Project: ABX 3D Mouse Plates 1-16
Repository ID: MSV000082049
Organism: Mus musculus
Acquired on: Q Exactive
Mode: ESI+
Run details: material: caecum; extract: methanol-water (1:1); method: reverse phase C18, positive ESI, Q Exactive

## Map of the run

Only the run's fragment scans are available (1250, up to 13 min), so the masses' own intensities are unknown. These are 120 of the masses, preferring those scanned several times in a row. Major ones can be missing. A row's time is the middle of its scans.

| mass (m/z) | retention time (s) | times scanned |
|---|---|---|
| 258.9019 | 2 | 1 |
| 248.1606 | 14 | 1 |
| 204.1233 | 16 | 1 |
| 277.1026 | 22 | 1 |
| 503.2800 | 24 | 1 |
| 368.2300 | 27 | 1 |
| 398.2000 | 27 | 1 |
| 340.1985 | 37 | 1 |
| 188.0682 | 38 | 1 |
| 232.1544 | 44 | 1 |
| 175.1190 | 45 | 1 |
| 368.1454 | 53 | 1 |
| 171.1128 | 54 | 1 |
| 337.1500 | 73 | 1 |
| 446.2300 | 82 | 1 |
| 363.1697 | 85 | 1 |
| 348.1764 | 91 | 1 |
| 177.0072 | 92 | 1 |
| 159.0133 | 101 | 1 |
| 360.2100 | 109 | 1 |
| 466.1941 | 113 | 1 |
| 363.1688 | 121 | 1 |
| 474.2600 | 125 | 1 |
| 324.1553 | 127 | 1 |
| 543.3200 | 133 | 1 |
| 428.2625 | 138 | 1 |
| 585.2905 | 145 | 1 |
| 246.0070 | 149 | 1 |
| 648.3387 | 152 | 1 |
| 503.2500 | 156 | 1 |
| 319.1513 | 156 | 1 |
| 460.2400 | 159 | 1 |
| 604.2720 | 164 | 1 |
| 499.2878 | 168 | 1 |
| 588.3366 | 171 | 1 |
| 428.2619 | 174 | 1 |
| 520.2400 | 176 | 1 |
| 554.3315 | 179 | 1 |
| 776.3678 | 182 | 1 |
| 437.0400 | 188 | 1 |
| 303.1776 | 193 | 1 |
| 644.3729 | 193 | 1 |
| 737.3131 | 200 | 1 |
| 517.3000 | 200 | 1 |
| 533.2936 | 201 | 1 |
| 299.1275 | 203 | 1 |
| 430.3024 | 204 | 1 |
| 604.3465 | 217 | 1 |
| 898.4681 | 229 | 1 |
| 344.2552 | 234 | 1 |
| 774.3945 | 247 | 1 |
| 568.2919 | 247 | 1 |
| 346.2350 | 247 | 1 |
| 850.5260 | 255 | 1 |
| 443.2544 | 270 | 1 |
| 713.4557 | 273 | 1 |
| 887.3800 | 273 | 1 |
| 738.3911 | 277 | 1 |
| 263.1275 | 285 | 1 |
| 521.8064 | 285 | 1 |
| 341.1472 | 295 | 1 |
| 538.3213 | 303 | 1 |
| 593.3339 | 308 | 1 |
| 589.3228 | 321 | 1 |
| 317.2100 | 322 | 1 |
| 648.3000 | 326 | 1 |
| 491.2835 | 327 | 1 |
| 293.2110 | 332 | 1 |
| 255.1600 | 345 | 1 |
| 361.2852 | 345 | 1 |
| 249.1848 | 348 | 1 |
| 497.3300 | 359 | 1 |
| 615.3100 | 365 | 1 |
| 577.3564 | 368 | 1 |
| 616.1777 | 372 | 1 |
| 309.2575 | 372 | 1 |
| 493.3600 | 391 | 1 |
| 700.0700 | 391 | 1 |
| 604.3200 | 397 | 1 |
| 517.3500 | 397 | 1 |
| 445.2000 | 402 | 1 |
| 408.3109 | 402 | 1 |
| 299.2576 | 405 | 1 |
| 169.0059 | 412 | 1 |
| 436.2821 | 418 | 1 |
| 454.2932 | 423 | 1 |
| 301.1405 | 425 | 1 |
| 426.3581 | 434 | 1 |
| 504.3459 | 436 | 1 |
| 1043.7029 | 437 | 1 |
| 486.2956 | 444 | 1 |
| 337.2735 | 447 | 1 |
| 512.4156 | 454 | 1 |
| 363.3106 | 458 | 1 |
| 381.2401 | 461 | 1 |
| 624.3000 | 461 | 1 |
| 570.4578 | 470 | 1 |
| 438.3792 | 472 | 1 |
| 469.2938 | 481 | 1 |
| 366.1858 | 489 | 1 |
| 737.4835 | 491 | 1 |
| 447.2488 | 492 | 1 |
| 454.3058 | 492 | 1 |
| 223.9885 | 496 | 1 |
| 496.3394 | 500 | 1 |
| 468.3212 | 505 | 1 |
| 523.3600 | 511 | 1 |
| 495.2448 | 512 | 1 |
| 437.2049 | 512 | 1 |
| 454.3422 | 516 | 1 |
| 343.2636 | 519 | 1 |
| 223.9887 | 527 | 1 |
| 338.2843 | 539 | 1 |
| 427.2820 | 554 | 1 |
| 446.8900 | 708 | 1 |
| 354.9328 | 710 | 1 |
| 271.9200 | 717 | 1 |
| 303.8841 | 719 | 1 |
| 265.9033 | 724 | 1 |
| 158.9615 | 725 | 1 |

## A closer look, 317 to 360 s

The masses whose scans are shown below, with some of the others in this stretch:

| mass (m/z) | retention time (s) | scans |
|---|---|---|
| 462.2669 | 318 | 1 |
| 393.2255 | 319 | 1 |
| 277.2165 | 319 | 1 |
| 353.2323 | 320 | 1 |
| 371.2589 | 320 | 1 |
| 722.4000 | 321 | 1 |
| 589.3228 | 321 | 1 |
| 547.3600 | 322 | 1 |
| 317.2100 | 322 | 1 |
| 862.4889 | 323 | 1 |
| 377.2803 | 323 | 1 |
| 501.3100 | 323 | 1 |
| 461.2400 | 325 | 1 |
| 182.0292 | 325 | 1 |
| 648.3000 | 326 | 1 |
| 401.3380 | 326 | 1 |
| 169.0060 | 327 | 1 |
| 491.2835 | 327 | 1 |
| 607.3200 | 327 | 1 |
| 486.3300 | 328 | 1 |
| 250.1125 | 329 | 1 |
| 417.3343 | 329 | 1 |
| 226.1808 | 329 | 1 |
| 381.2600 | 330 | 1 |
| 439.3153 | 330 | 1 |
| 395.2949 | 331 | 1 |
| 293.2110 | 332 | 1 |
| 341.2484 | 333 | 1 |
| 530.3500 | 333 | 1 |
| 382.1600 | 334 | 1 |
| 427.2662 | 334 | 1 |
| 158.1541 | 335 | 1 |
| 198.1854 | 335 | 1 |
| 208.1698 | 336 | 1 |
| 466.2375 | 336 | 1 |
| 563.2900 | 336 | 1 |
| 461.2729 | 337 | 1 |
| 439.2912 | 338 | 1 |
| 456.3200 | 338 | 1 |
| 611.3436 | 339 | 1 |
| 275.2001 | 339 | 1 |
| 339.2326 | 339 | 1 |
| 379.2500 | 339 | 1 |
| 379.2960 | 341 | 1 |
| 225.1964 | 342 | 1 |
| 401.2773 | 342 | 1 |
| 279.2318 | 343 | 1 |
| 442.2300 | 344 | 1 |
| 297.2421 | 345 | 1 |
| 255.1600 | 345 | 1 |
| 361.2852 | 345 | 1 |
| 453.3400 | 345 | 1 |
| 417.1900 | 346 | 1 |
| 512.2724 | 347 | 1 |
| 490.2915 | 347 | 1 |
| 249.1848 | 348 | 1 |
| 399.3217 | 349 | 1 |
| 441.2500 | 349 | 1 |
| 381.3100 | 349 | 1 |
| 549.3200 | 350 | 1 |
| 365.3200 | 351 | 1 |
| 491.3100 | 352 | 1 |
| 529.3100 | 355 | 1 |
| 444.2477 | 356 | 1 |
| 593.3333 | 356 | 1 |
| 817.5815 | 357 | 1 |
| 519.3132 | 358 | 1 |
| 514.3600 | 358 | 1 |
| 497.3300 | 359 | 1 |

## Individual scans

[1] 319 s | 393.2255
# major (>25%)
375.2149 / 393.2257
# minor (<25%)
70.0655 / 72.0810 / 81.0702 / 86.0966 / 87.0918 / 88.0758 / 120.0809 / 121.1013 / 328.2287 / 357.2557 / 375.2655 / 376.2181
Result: Mass differences fit H2O to 375.2149. Small ions: 121.1013 C9H13+, 87.0918 C4H11N2+, 86.0966 C5H12N+, 72.0810 C4H10N+, 70.0655 C4H8N+. Often a marker: 86.0966 (leucine or isoleucine immonium), 70.0655 (proline immonium); isomers are possible. Tentative formulas, best first: C18H29N6O4+, score 0.26.

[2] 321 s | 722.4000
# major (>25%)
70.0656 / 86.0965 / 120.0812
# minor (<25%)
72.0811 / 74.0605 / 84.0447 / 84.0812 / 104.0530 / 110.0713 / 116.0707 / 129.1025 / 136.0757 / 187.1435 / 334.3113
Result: Small ions: 120.0812 C8H10N+, 86.0965 C5H12N+, 84.0812 C5H10N+, 72.0811 C4H10N+, 70.0656 C4H8N+. Often a marker: 120.0812 (phenylalanine immonium), 86.0965 (leucine or isoleucine immonium), 84.0812 (lysine or pipecolate immonium); isomers are possible.

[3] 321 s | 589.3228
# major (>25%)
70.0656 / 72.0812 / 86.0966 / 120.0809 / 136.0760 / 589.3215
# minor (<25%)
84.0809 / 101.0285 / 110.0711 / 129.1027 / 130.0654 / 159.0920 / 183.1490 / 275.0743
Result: Small ions: 136.0760 C8H10NO+, 120.0809 C8H10N+, 86.0966 C5H12N+, 72.0812 C4H10N+, 70.0656 C4H8N+. Often a marker: 136.0760 (tyrosine immonium), 120.0809 (phenylalanine immonium), 86.0966 (leucine or isoleucine immonium); isomers are possible. Tentative formulas, best first: C30H45N4O8+, score 0.11.

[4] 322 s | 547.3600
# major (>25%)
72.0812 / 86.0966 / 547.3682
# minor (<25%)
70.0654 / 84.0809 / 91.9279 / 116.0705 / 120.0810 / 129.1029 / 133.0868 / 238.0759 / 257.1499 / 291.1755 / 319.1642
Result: Small ions: 120.0810 C8H10N+, 86.0966 C5H12N+, 84.0809 C5H10N+, 72.0812 C4H10N+, 70.0654 C4H8N+. Often a marker: 86.0966 (leucine or isoleucine immonium), 70.0654 (proline immonium); isomers are possible.

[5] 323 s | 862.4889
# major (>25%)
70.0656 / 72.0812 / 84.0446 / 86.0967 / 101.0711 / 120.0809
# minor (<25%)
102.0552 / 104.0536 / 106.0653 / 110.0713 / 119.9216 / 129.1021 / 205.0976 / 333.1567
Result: Small ions: 120.0809 C8H10N+, 86.0967 C5H12N+, 84.0446 C4H6NO+, 72.0812 C4H10N+, 70.0656 C4H8N+. Often a marker: 120.0809 (phenylalanine immonium), 86.0967 (leucine or isoleucine immonium), 84.0446 (glutamate or glutamine fragment); isomers are possible.

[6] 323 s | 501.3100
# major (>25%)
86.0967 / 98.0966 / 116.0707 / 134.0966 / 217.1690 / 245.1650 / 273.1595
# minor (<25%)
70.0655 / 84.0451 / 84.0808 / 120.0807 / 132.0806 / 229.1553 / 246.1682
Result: Small ions: 134.0966 C9H12N+, 116.0707 C5H10NO2+, 98.0966 C6H12N+, 86.0967 C5H12N+, 84.0808 C5H10N+. Often a marker: 86.0967 (leucine or isoleucine immonium), 84.0808 (lysine or pipecolate immonium); isomers are possible.

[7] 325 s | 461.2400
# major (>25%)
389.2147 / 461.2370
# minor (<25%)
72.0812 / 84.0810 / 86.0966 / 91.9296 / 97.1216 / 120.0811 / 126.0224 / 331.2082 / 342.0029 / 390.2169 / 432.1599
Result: Small ions: 120.0811 C8H10N+, 86.0966 C5H12N+, 84.0810 C5H10N+, 72.0812 C4H10N+. Often a marker: 86.0966 (leucine or isoleucine immonium); isomers are possible.

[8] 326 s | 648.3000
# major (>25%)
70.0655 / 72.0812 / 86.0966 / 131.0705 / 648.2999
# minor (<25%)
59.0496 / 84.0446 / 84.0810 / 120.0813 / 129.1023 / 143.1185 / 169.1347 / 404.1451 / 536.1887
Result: Small ions: 131.0705 C6H11O3+, 86.0966 C5H12N+, 84.0810 C5H10N+, 72.0812 C4H10N+, 70.0655 C4H8N+. Often a marker: 86.0966 (leucine or isoleucine immonium), 70.0655 (proline immonium); isomers are possible.

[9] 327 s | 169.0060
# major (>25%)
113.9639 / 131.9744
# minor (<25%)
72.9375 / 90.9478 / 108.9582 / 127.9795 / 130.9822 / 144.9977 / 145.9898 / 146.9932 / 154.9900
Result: Reads as inorganic or metal-containing ion. Estimated probability 0.80.

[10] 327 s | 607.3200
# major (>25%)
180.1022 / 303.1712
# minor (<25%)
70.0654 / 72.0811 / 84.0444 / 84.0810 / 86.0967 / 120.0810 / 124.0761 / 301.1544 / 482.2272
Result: Small ions: 124.0761 C7H10NO+, 86.0967 C5H12N+, 72.0811 C4H10N+, 70.0654 C4H8N+. Often a marker: 86.0967 (leucine or isoleucine immonium); isomers are possible.

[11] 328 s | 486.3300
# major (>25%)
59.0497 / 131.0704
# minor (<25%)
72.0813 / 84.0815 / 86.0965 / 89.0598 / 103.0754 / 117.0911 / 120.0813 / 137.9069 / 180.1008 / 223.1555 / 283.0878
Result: Small ions: 131.0704 C6H11O3+, 103.0754 C5H11O2+, 86.0965 C5H12N+, 59.0497 C3H7O+.

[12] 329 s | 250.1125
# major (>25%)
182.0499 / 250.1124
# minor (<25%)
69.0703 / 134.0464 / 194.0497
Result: Peaks explained: 194.0497 C7H8N5S+, 182.0499 C6H8N5S+, 69.0703 C5H9+. Likely formula C11H15N5S ([M+H]+, ion C11H16N5S+). Estimated probability 0.99.
Candidates for C11H15N5S [M+H]+, with the chance of each:
- 0.37 N-(3-methylbut-2-enyl)-2-methylsulfanyl-7H-purin-6-amine, CSc1nc(NCC=C(C)C)c2[nH]cnc2n1
- 0.63 not listed

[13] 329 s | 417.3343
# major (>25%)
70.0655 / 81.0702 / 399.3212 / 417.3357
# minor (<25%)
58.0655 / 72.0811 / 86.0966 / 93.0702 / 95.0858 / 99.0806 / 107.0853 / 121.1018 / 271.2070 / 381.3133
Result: Mass differences fit 2 H2O to 381.3133. Small ions: 99.0806 C6H11O+, 93.0702 C7H9+, 86.0966 C5H12N+, 81.0702 C6H9+, 70.0655 C4H8N+. Often a marker: 86.0966 (leucine or isoleucine immonium), 70.0655 (proline immonium); isomers are possible.

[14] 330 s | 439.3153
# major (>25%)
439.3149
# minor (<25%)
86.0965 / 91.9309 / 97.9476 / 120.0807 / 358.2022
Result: Small ions: 120.0807 C8H10N+, 86.0965 C5H12N+. Often a marker: 120.0807 (phenylalanine immonium), 86.0965 (leucine or isoleucine immonium); isomers are possible.

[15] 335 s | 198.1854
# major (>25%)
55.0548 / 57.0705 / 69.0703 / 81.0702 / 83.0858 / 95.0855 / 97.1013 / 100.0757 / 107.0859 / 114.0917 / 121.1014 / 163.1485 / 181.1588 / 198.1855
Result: Fragment formulas: 181.1588 C12H21O+, 163.1485 C12H19+, 97.1013 C7H13+, 83.0858 C6H11+. Ion formula C12H24NO+; adduct and structure open. Estimated probability 1.00.

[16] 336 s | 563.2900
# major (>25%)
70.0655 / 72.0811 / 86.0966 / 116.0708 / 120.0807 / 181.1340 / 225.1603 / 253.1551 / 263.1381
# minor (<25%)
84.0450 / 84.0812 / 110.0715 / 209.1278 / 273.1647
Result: Assigned product ions: 253.1551 C13H21N2O3+, 225.1603 C12H21N2O2+, 120.0807 C8H10N+, 116.0708 C5H10NO2+, 86.0966 C5H12N+, 70.0655 C4H8N+. Likely formula C28H42N4O6S ([M+H]+, ion C28H43N4O6S+). Estimated probability 0.83.

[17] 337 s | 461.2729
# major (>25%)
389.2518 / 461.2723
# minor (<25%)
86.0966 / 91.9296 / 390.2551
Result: Tentatively CCCCCCOCCOCCOCCOCCOCCOCCOCCC(=O)O or a related isomer (C21H42O9, [M+Na]+). Estimated probability 0.51. Likely class: Carboxylic acids and derivatives.
Candidates for C21H42O9 [M+Na]+, with the chance of each:
- 0.22 CCCCCCOCCOCCOCCOCCOCCOCCOCCC(=O)O
- 0.17 CC(O)COC(C)COC(C)COC(C)COC(C)COC(C)COCCC(=O)O
- 0.03 CC(O)COC(C)COC(C)COC(C)COC(C)COC(C)COC(C)C(=O)O (in silico)
- 0.58 not listed

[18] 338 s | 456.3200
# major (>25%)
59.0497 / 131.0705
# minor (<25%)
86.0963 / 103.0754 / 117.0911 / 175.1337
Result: Small ions: 131.0705 C6H11O3+, 117.0911 C6H13O2+, 103.0754 C5H11O2+, 59.0497 C3H7O+.

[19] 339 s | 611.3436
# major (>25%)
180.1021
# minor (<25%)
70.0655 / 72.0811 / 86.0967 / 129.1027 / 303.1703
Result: Tentative composition C33H47N4O7+. This spectrum alone may not be enough to confirm it. Estimated probability 0.52.

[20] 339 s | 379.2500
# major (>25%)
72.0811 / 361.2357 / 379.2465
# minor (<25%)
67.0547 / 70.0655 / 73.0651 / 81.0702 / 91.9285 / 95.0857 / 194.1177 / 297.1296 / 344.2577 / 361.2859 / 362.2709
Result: Small ions: 95.0857 C7H11+, 81.0702 C6H9+, 73.0651 C4H9O+, 72.0811 C4H10N+, 67.0547 C5H7+.

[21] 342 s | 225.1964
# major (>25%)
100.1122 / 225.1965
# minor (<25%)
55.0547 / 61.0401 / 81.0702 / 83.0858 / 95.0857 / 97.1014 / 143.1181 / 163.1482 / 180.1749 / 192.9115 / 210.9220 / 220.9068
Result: Mass differences fit CH3NO to 180.1749. Assigned ions: 143.1181 C7H15N2O+, 100.1122 C6H14N+, 83.0858 C6H11+. [M+H]+ of C13H24N2O; probably Dicyclohexylurea, O=C(NC1CCCCC1)NC1CCCCC1 or a near isomer. Estimated probability 0.85. Likely class: Organic carbonic acids and derivatives.
Candidates for C13H24N2O [M+H]+, with the chance of each:
- 0.44 Dicyclohexylurea, O=C(NC1CCCCC1)NC1CCCCC1
- 0.56 not listed

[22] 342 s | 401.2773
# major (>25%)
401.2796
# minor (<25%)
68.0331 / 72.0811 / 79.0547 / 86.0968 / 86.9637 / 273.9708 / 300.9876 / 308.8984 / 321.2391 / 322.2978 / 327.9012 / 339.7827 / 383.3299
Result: Ion formula C22H38N2NaO3+; adduct and structure open. Another ion of the same compound would help confirm this.

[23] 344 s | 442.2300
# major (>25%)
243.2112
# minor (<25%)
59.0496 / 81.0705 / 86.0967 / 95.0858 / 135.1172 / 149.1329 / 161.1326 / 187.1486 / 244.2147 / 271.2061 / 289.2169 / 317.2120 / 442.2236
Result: Small ions: 161.1326 C12H17+, 135.1172 C10H15+, 95.0858 C7H11+, 86.0967 C5H12N+, 59.0496 C3H7O+.

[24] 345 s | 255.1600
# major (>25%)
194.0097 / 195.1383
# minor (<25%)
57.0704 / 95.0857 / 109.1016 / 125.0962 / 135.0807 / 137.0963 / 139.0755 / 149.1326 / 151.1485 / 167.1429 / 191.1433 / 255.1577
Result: Mass differences fit C2H4O2 to 195.1383, C6H10O4 to 109.1016. Assigned product ions: 195.1383 C12H19O2+, 151.1485 C11H19+, 139.0755 C8H11O2+, 109.1016 C8H13+. Likely formula C14H22O4 ([M+H]+, ion C14H23O4+). Estimated probability 0.90.

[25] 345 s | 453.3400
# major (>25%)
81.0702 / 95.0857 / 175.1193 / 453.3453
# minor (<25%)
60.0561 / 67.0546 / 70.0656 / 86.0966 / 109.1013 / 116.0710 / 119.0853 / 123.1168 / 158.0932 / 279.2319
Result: Small ions: 116.0710 C5H10NO2+, 95.0857 C7H11+, 86.0966 C5H12N+, 81.0702 C6H9+, 67.0546 C5H7+. Often a marker: 86.0966 (leucine or isoleucine immonium); isomers are possible.

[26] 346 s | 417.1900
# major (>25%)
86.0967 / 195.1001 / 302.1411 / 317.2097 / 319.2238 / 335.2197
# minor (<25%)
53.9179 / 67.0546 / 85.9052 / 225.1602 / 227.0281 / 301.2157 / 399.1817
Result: Small ions: 86.0967 C5H12N+, 67.0546 C5H7+. Often a marker: 86.0967 (leucine or isoleucine immonium); isomers are possible.

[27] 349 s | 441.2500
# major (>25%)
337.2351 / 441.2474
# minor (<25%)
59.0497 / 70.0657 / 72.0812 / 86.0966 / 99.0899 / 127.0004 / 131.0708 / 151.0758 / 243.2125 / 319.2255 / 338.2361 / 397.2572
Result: Small ions: 131.0708 C6H11O3+, 86.0966 C5H12N+, 70.0657 C4H8N+, 59.0497 C3H7O+.

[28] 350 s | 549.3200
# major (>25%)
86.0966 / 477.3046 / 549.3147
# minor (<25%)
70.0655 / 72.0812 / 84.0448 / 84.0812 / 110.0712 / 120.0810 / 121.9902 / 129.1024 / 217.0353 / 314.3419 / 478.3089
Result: Small ions: 120.0810 C8H10N+, 86.0966 C5H12N+, 84.0812 C5H10N+, 72.0812 C4H10N+, 70.0655 C4H8N+. Often a marker: 120.0810 (phenylalanine immonium), 86.0966 (leucine or isoleucine immonium), 84.0812 (lysine or pipecolate immonium); isomers are possible.

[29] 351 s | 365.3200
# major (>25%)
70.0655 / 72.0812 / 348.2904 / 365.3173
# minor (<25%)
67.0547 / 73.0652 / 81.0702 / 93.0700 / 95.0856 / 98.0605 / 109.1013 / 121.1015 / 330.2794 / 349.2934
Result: Small ions: 95.0856 C7H11+, 81.0702 C6H9+, 72.0812 C4H10N+, 70.0655 C4H8N+, 67.0547 C5H7+. Often a marker: 70.0655 (proline immonium); isomers are possible.

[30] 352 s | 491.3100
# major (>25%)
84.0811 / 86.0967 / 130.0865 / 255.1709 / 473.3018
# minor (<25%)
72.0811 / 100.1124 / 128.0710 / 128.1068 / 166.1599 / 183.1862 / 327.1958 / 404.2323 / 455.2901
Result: Mass differences fit 2 H2O to 455.2901. Fragment formulas: 473.3018 C27H41N2O5+, 84.0811 C5H10N+. Tentative composition C27H43N2O6+. Estimated probability 0.77.

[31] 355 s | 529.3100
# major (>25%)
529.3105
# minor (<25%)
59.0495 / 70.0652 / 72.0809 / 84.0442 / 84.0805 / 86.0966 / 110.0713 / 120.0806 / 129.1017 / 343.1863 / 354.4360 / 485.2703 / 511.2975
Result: Small ions: 120.0806 C8H10N+, 110.0713 C5H8N3+, 86.0966 C5H12N+, 72.0809 C4H10N+, 70.0652 C4H8N+. Often a marker: 86.0966 (leucine or isoleucine immonium), 70.0652 (proline immonium); isomers are possible.

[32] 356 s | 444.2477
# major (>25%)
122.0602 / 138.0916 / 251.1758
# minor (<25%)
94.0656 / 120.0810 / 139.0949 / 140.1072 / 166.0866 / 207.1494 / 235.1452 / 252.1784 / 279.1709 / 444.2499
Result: Small ions: 140.1072 C8H14NO+, 138.0916 C8H12NO+, 122.0602 C7H8NO+, 94.0656 C6H8N+.

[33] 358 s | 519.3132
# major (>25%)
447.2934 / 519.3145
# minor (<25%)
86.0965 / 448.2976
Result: Likely formula C24H48O10 ([M+Na]+, ion C24H48NaO10+). Another ion of the same compound would help confirm this. Estimated probability 0.77.

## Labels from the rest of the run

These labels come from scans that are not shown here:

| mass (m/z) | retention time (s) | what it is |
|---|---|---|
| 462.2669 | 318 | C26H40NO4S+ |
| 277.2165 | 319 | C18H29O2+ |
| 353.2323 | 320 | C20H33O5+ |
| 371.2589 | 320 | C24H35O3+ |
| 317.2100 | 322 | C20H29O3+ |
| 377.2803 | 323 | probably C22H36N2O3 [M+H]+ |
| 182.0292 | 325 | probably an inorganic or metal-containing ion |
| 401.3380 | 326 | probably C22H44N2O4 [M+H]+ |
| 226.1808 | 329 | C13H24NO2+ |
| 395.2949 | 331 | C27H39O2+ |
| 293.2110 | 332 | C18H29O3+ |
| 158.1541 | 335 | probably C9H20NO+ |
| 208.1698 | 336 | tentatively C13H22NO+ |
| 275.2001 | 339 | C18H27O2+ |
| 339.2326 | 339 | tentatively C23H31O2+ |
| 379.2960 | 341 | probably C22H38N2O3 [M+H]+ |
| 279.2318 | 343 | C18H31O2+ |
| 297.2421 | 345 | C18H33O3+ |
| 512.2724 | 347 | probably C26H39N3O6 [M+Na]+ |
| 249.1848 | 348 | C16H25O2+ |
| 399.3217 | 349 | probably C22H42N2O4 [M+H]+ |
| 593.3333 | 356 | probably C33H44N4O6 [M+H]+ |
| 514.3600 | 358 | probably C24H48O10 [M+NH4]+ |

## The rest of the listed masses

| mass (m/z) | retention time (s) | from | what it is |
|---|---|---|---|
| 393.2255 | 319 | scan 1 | unknown |
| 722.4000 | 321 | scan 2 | unknown |
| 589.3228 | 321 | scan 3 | unknown |
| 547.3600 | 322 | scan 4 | unknown |
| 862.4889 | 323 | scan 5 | unknown |
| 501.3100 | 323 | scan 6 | unknown |
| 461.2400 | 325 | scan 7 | unknown |
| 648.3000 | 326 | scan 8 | unknown |
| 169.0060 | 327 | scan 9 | probably an inorganic or metal-containing ion |
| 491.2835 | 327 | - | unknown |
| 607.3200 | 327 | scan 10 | unknown |
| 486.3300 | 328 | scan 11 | unknown |
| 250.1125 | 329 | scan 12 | probably C11H15N5S [M+H]+ |
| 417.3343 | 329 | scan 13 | unknown |
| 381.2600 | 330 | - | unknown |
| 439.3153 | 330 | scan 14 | unknown |
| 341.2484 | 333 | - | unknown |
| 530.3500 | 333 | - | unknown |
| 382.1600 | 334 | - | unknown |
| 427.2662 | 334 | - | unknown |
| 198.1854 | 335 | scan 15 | C12H24NO+ |
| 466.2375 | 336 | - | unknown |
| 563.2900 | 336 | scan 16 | probably C28H42N4O6S [M+H]+ |
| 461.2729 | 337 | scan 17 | tentatively CCCCCCOCCOCCOCCOCCOCCOCCOCCC(=O)O or an isomer, C21H42O9 [M+Na]+, usually a lab contaminant |
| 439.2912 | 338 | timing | probably [M+H]+ of the molecule that gives 461.2729 (tentatively CCCCCCOCCOCCOCCOCCOCCOCCOCCC(=O)O or an isomer), usually a lab contaminant |
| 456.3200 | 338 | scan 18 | unknown |
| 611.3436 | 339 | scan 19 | tentatively C33H47N4O7+ |
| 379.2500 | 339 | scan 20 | unknown |
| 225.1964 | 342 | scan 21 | likely Dicyclohexylurea or an isomer, C13H24N2O [M+H]+, usually a lab contaminant |
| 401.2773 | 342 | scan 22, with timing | probably [M+Na]+ of the molecule that gives 379.2960 (C22H38N2O3) |
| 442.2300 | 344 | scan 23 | unknown |
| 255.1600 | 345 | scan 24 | probably C14H22O4 [M+H]+ |
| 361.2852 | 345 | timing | probably [M+H-H2O]+ of the molecule that gives 379.2960 (C22H38N2O3) |
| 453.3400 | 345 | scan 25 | unknown |
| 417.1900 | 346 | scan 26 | unknown |
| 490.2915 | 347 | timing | probably [M+H]+ of the molecule that gives 512.2724 (C26H39N3O6) |
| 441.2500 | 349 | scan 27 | unknown |
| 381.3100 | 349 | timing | probably [M+H-H2O]+ of the molecule that gives 399.3217 (C22H42N2O4) |
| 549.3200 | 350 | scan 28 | unknown |
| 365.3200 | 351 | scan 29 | unknown |
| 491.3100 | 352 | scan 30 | tentatively C27H43N2O6+ |
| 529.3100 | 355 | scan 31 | unknown |
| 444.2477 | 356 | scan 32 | unknown |
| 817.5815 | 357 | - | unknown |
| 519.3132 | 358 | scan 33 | probably C24H48O10 [M+Na]+ |
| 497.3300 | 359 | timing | probably [M+H]+ of the molecule that gives 519.3132 (C24H48O10) |

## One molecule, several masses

- At 337 s, 2 masses probably come from one molecule, tentatively CCCCCCOCCOCCOCCOCCOCCOCCOCCC(=O)O or an isomer (C21H42O9), usually a lab contaminant: 461.2729 [M+Na]+ and 439.2912 [M+H]+.
- At 341 s, 3 masses probably come from one molecule, C22H38N2O3: 379.2960 [M+H]+, 401.2773 [M+Na]+ and 361.2852 [M+H-H2O]+.
- At 347 s, 2 masses probably come from one molecule, C26H39N3O6: 512.2724 [M+Na]+ and 490.2915 [M+H]+.
- At 349 s, 2 masses probably come from one molecule, C22H42N2O4: 399.3217 [M+H]+ and 381.3100 [M+H-H2O]+.
- At 358 s, 2 masses probably come from one molecule, C24H48O10: 519.3132 [M+Na]+ and 497.3300 [M+H]+.